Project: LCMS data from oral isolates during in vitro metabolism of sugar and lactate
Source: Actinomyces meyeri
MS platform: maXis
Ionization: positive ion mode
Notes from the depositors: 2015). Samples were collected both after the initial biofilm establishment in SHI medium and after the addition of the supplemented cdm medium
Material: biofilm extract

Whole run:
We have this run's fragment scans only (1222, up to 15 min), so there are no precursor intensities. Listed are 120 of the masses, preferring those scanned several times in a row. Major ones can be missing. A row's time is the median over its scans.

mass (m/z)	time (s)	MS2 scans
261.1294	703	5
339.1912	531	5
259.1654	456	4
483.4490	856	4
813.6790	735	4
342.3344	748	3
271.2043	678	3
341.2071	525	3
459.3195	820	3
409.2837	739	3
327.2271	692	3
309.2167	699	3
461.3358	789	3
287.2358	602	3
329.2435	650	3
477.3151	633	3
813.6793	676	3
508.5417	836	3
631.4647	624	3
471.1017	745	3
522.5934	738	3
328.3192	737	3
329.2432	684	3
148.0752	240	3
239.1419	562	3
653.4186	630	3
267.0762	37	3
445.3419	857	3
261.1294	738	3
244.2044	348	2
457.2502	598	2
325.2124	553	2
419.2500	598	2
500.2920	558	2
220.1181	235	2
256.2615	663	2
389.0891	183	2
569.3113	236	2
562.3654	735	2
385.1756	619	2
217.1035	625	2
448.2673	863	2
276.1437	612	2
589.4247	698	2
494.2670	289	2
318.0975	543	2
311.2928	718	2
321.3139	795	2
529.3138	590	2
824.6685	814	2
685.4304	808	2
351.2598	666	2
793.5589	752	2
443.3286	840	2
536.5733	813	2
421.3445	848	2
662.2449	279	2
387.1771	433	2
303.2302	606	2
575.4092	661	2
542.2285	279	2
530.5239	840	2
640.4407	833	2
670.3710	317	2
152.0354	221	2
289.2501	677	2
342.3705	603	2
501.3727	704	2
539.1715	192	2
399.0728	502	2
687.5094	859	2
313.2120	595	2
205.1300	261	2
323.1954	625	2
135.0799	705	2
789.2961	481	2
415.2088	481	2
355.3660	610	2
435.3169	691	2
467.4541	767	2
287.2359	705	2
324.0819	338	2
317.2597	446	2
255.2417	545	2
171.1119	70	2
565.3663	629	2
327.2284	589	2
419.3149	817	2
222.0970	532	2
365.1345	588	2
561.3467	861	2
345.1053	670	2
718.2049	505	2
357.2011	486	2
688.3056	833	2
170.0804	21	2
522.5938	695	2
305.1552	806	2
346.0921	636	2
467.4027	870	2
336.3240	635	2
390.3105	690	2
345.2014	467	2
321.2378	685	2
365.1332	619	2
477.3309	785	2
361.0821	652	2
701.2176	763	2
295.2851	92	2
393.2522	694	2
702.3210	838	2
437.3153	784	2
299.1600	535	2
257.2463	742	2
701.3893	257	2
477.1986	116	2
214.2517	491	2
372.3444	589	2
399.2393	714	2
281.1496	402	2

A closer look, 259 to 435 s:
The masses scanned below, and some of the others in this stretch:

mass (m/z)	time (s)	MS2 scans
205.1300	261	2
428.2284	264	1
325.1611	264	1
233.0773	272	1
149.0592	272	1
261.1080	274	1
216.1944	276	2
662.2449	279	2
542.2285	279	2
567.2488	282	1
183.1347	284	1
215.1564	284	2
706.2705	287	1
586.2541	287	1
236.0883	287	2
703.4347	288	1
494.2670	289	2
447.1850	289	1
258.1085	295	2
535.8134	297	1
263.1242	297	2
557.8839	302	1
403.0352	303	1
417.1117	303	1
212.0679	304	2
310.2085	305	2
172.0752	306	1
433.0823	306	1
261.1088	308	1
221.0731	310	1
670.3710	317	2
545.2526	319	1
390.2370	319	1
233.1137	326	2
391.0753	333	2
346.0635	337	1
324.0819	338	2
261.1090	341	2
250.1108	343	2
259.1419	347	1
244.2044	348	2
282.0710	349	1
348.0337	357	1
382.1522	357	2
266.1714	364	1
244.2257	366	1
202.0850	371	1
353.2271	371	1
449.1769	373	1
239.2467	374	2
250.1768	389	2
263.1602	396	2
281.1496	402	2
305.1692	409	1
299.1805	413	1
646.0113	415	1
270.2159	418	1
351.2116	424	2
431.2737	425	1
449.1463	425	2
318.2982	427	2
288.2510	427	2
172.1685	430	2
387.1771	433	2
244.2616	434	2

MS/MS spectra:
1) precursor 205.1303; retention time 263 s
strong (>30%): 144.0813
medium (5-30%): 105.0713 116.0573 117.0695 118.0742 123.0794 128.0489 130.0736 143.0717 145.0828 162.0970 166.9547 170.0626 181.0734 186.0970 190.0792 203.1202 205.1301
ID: Tentative composition C10H18N2NaO+. This scan alone may not settle the call. Some main peaks are unassigned, so the spectrum may be mixed.

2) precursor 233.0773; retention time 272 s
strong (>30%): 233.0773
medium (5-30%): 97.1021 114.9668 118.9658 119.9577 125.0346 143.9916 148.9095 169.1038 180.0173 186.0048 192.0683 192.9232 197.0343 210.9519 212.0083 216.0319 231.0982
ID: Small ions: 97.1021 C7H13+.

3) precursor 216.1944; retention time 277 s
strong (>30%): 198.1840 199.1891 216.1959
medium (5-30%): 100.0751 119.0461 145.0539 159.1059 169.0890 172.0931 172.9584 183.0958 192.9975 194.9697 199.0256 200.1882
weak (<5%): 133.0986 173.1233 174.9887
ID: C12H26NO2+; most likely C12H25NO2 as [M+H]+. No structure assigned. This scan alone may not settle the call.
Peaks: 100.0751 C5H10NO+ | 198.1840 C12H24NO+ | 216.1959 C12H26NO2+ (precursor)

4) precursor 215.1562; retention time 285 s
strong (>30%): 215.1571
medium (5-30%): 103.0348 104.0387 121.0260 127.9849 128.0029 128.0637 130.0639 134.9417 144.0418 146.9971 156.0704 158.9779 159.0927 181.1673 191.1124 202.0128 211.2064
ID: Mass differences fit H2S to 181.1673, C4H8 to 159.0927.

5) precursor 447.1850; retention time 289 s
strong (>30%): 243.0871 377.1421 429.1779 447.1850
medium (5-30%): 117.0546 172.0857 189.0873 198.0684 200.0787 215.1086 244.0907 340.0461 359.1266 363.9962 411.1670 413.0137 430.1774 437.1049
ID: Likely CCCC(=O)OCC(O)C(O)C(O)Cn1c2nc(=O)[nH]c(=O)c-2nc2cc(C)c(C)cc21 (C21H26N4O7, [M+H]+).
Candidates for C21H26N4O7 [M+H]+, with the chance of each: 71% CCCC(=O)OCC(O)C(O)C(O)Cn1c2nc(=O)[nH]c(=O)c-2nc2cc(C)c(C)cc21 | 29% something else
Peaks: 117.0546 C5H9O3+ | 172.0857 C10H10N3+ | 189.0873 C7H13N2O4+ | 215.1086 C14H15O2+ | 377.1421 C17H21N4O6+ | 411.1670 C21H23N4O5+ | 429.1779 C21H25N4O6+ | 447.1850 C21H27N4O7+ (precursor)

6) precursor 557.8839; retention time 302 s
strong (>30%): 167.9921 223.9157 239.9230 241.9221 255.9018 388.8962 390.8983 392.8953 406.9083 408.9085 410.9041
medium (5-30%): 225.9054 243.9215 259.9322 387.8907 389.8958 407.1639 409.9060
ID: Likely inorganic or metal-containing ion.

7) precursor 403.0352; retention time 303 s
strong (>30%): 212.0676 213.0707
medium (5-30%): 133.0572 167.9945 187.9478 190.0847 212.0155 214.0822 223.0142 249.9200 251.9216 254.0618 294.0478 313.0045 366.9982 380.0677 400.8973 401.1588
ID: No confident match or formula.

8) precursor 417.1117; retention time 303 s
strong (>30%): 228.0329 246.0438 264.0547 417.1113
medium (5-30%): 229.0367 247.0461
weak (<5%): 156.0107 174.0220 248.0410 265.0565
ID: Candidate ion formulas, none certain: C20H21N2O6S+, score 0.08.

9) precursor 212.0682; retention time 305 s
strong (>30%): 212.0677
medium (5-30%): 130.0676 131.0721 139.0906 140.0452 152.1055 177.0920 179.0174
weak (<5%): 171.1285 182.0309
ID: Tentative composition C11H11NNaO2+.

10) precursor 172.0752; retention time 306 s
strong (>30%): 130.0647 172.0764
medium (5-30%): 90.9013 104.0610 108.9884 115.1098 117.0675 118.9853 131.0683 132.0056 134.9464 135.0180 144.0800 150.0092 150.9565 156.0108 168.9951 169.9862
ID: C11H10NO+; most likely C11H9NO as [M+H]+. No structure assigned. This scan alone may not settle the call.
Peaks: 130.0647 C9H8N+ | 144.0800 C10H10N+ | 172.0764 C11H10NO+ (precursor)

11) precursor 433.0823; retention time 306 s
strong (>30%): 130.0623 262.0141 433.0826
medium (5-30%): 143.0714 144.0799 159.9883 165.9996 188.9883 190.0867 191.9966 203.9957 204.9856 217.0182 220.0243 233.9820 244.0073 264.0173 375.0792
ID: Candidate ion formulas, none certain: C21H18N2NaO5S+, score 0.11; C18H17N4O7S+, score 0.08.

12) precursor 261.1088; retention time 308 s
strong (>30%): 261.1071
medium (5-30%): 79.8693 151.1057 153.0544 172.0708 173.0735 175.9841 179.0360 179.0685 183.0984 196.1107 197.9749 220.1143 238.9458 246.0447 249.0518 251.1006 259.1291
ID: Small ions: 151.1057 C5H15N2O3+.

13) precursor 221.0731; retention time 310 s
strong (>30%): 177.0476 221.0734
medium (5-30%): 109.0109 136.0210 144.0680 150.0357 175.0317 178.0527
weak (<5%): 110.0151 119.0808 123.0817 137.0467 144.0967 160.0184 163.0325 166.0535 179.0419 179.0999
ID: [M+H]+ of C11H12N2OS. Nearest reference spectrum 2-(4-Morpholinyl)benzothiazole, c1ccc2sc(N3CCOCC3)nc2c1; the fit is partial, so an isomer is as likely. Belongs to Organoheterocyclic compounds > Benzothiazoles.
Peaks: 109.0109 C6H5S+ | 136.0210 C7H6NS+ | 150.0357 C8H8NS+ | 163.0325 C8H7N2S+ | 175.0317 C9H7N2S+ | 177.0476 C9H9N2S+ | 221.0734 C11H13N2OS+ (precursor)

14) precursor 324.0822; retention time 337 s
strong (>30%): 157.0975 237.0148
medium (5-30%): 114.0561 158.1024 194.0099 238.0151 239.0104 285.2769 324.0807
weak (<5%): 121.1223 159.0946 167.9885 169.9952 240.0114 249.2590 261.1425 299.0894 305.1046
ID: Small ions: 114.0561 C5H8NO2+. Candidate ion formulas, none certain: C13H14N3O7+, score 0.09.

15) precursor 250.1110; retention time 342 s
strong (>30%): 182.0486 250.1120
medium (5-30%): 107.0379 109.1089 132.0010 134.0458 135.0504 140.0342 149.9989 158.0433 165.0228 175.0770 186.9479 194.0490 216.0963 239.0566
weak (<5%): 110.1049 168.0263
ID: C11H16N5S+; most likely C11H15N5S as [M+H]+. No structure assigned. Likely class: Imidazopyrimidines. This scan alone may not settle the call.
Candidates for C11H15N5S [M+H]+, with the chance of each: 28% N-(3-methylbut-2-enyl)-2-methylsulfanyl-7H-purin-6-amine, CSc1nc(NCC=C(C)C)c2[nH]cnc2n1 | 72% something else
Peaks: 134.0458 C5H4N5+ | 165.0228 C6H5N4S+ | 182.0486 C6H8N5S+ | 194.0490 C7H8N5S+ | 250.1120 C11H16N5S+ (precursor)

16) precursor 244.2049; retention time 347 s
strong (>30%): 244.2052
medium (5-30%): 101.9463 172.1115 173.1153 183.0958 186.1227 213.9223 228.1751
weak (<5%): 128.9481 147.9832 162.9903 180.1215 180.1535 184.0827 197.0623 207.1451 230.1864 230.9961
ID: Tentative composition C17H26N+. This scan alone may not settle the call.

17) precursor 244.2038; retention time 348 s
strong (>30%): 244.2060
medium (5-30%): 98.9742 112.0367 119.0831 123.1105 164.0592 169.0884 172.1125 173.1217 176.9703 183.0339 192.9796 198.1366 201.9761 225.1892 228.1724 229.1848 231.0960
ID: Tentative composition C17H26N+. This scan alone may not settle the call.

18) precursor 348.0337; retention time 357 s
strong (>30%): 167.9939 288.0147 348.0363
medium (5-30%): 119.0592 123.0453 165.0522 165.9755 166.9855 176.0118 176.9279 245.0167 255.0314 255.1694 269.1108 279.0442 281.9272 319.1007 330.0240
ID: Mass differences fit H2O to 330.0240. Candidate ion formulas, none certain: C11H14N3O6S2+, score 0.25.

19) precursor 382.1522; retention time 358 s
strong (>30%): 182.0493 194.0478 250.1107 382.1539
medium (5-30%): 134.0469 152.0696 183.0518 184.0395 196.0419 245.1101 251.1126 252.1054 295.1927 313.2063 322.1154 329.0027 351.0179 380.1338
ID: Tentative composition C16H24N5O4S+. This scan alone may not settle the call.
Candidates for C16H23N5O4S [M+H]+, with the chance of each: 28% CSc1nc(NCC=C(C)C)c2ncn(C3OC(CO)C(O)C3O)c2n1 | 7% C=C(C)CCNc1nc(SC)nc2c1ncn2C1OC(CO)C(O)C1O | 65% something else
Peaks: 134.0469 C5H4N5+ | 152.0696 C8H10NO2+ | 196.0419 C9H10NO2S+ | 245.1101 C14H17N2S+ | 252.1054 C13H18NO2S+ | 382.1539 C16H24N5O4S+ (precursor)

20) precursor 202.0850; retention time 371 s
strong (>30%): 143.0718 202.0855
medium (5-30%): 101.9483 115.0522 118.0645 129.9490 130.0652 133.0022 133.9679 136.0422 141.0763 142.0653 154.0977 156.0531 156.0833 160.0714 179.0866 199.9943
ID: Tentative composition C12H12NO2+. This scan alone may not settle the call.

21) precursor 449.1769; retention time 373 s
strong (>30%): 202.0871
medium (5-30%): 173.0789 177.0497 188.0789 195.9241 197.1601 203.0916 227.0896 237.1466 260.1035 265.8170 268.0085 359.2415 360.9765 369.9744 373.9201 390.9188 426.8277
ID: Candidate ion formulas, none certain: C16H30N2NaO11+, score 0.12.

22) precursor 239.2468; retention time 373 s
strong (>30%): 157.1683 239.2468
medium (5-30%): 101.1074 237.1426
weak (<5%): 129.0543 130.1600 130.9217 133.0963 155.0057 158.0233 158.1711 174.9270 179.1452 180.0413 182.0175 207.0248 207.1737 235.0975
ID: C15H31N2+; most likely C15H30N2 as [M+H]+. No structure assigned. Likely class: Organonitrogen compounds. This scan alone may not settle the call.
Candidates for C15H30N2 [M+H]+, with the chance of each: 15% CCCCN(C=NC1CCCCC1)CCCC (in silico) | 85% something else
Peaks: 101.1074 C5H13N2+ | 130.1600 C8H20N+ | 157.1683 C9H21N2+ | 239.2468 C15H31N2+ (precursor)

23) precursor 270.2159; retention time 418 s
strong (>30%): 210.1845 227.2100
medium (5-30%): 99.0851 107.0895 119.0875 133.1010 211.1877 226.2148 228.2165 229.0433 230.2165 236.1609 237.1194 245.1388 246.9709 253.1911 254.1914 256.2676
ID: Mass differences fit HNCO to 227.2100. Candidate ion formulas, none certain: C14H28N3O2+, score 0.65. Top candidate: [M+H]+ of C14H27N3O2. Under C14H28N3O2+: fragments: 253.1911 C14H25N2O2+, 227.2100 C13H27N2O+, 210.1845 C13H24NO+, 133.1010 C10H13+.

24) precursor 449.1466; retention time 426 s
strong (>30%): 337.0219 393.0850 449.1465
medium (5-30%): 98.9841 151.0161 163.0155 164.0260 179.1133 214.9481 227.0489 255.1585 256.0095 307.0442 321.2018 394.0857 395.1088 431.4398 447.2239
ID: Mass differences fit 3 H2O to 395.1088, C4H8 to 393.0850.

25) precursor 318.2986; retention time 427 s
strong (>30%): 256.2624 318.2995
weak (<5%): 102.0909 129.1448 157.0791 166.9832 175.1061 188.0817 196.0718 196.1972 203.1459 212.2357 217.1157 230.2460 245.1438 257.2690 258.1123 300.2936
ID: Tentative composition C18H40NO3+. This scan alone may not settle the call.
Peaks: 102.0909 C5H12NO+ | 212.2357 C14H30N+ | 230.2460 C14H32NO+ | 256.2624 C16H34NO+ | 318.2995 C18H40NO3+ (precursor)

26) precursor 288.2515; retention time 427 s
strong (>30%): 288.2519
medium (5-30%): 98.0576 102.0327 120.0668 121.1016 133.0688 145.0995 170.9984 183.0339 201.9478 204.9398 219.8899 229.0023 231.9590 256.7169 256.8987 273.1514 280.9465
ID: Tentative composition C16H34NO3+. This scan alone may not settle the call.

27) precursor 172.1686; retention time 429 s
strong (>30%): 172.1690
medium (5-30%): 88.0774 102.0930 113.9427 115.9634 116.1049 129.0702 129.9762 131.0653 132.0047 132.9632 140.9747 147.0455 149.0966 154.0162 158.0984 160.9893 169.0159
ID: Mass differences fit C4H8 to 116.1049.

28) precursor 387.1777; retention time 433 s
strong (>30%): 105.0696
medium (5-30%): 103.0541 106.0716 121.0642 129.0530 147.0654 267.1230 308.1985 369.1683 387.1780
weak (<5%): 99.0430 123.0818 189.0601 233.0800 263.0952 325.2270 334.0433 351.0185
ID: Tentative composition C22H27O6+. This scan alone may not settle the call.
Candidates for C22H26O6 [M+H]+, with the chance of each: 24% Cc1ccc(C2OC3COC(c4ccc(C)cc4)OC3C(C(O)CO)O2)cc1 | 8% Cc1ccc(C2OC3COC(c4ccccc4C)OC3C(C(O)CO)O2)cc1 | 5% Cc1cccc(C2OC3COC(c4cccc(C)c4)OC3C(C(O)CO)O2)c1 | 4% Cc1ccccc1C1OC2COC(c3ccccc3C)OC2C(C(O)CO)O1 | 59% something else
Peaks: 103.0541 C8H7+ | 105.0696 C8H9+ | 121.0642 C8H9O+ | 129.0530 C6H9O3+ | 147.0654 C6H11O4+ | 267.1230 C14H19O5+ | 369.1683 C22H25O5+ | 387.1780 C22H27O6+ (precursor)

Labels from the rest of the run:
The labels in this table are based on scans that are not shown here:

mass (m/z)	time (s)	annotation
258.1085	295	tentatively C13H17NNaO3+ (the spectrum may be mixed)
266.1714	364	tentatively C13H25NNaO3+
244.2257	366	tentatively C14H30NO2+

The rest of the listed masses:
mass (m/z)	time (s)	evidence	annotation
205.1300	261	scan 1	tentatively C10H18N2NaO+ (the spectrum may be mixed)
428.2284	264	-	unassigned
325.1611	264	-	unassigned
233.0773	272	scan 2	unassigned
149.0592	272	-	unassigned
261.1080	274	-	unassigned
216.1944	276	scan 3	probably C12H25NO2 [M+H]+
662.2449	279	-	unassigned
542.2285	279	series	probably a PEG-type polymer or detergent, in a series 44.026 Da apart in neutral mass
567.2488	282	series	probably a PEG-type polymer or detergent, in a series 44.026 Da apart in neutral mass
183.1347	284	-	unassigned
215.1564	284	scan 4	unassigned
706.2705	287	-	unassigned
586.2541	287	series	probably a PEG-type polymer or detergent, in a series 44.026 Da apart in neutral mass
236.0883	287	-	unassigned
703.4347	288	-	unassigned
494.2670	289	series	probably a PEG-type polymer or detergent, in a series 44.026 Da apart in neutral mass
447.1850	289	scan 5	likely CCCC(=O)OCC(O)C(O)C(O)Cn1c2nc(=O)[nH]c(=O)c-2nc2cc(C)c(C)cc21, C21H26N4O7 [M+H]+
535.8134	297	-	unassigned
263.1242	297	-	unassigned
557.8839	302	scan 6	probably an inorganic or metal-containing ion
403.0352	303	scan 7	unassigned
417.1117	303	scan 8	unassigned
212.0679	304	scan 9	tentatively C11H11NNaO2+
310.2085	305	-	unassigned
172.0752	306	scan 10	probably C11H9NO [M+H]+
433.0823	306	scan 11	unassigned
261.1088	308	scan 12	unassigned
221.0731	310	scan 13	tentatively 2-(4-Morpholinyl)benzothiazole or an isomer, C11H12N2OS [M+H]+, usually a lab contaminant
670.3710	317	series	probably a PEG-type polymer or detergent, in a series 44.026 Da apart in neutral mass
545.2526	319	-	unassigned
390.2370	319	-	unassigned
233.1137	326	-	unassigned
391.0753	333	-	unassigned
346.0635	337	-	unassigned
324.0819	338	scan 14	unassigned
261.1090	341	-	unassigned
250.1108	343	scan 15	probably C11H15N5S [M+H]+
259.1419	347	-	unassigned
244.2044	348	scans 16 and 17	tentatively C17H26N+
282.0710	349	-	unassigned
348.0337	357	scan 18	unassigned
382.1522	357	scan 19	tentatively C16H24N5O4S+
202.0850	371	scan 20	tentatively C12H12NO2+
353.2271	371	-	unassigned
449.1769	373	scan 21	unassigned
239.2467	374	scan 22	probably C15H30N2 [M+H]+
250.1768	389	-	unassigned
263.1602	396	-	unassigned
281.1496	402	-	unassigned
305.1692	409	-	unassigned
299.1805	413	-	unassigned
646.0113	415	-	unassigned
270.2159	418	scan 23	unassigned
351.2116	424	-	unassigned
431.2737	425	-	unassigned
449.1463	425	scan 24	unassigned
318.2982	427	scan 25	tentatively C18H40NO3+
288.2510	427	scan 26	tentatively C16H34NO3+
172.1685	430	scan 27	unassigned
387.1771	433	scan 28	tentatively C22H27O6+
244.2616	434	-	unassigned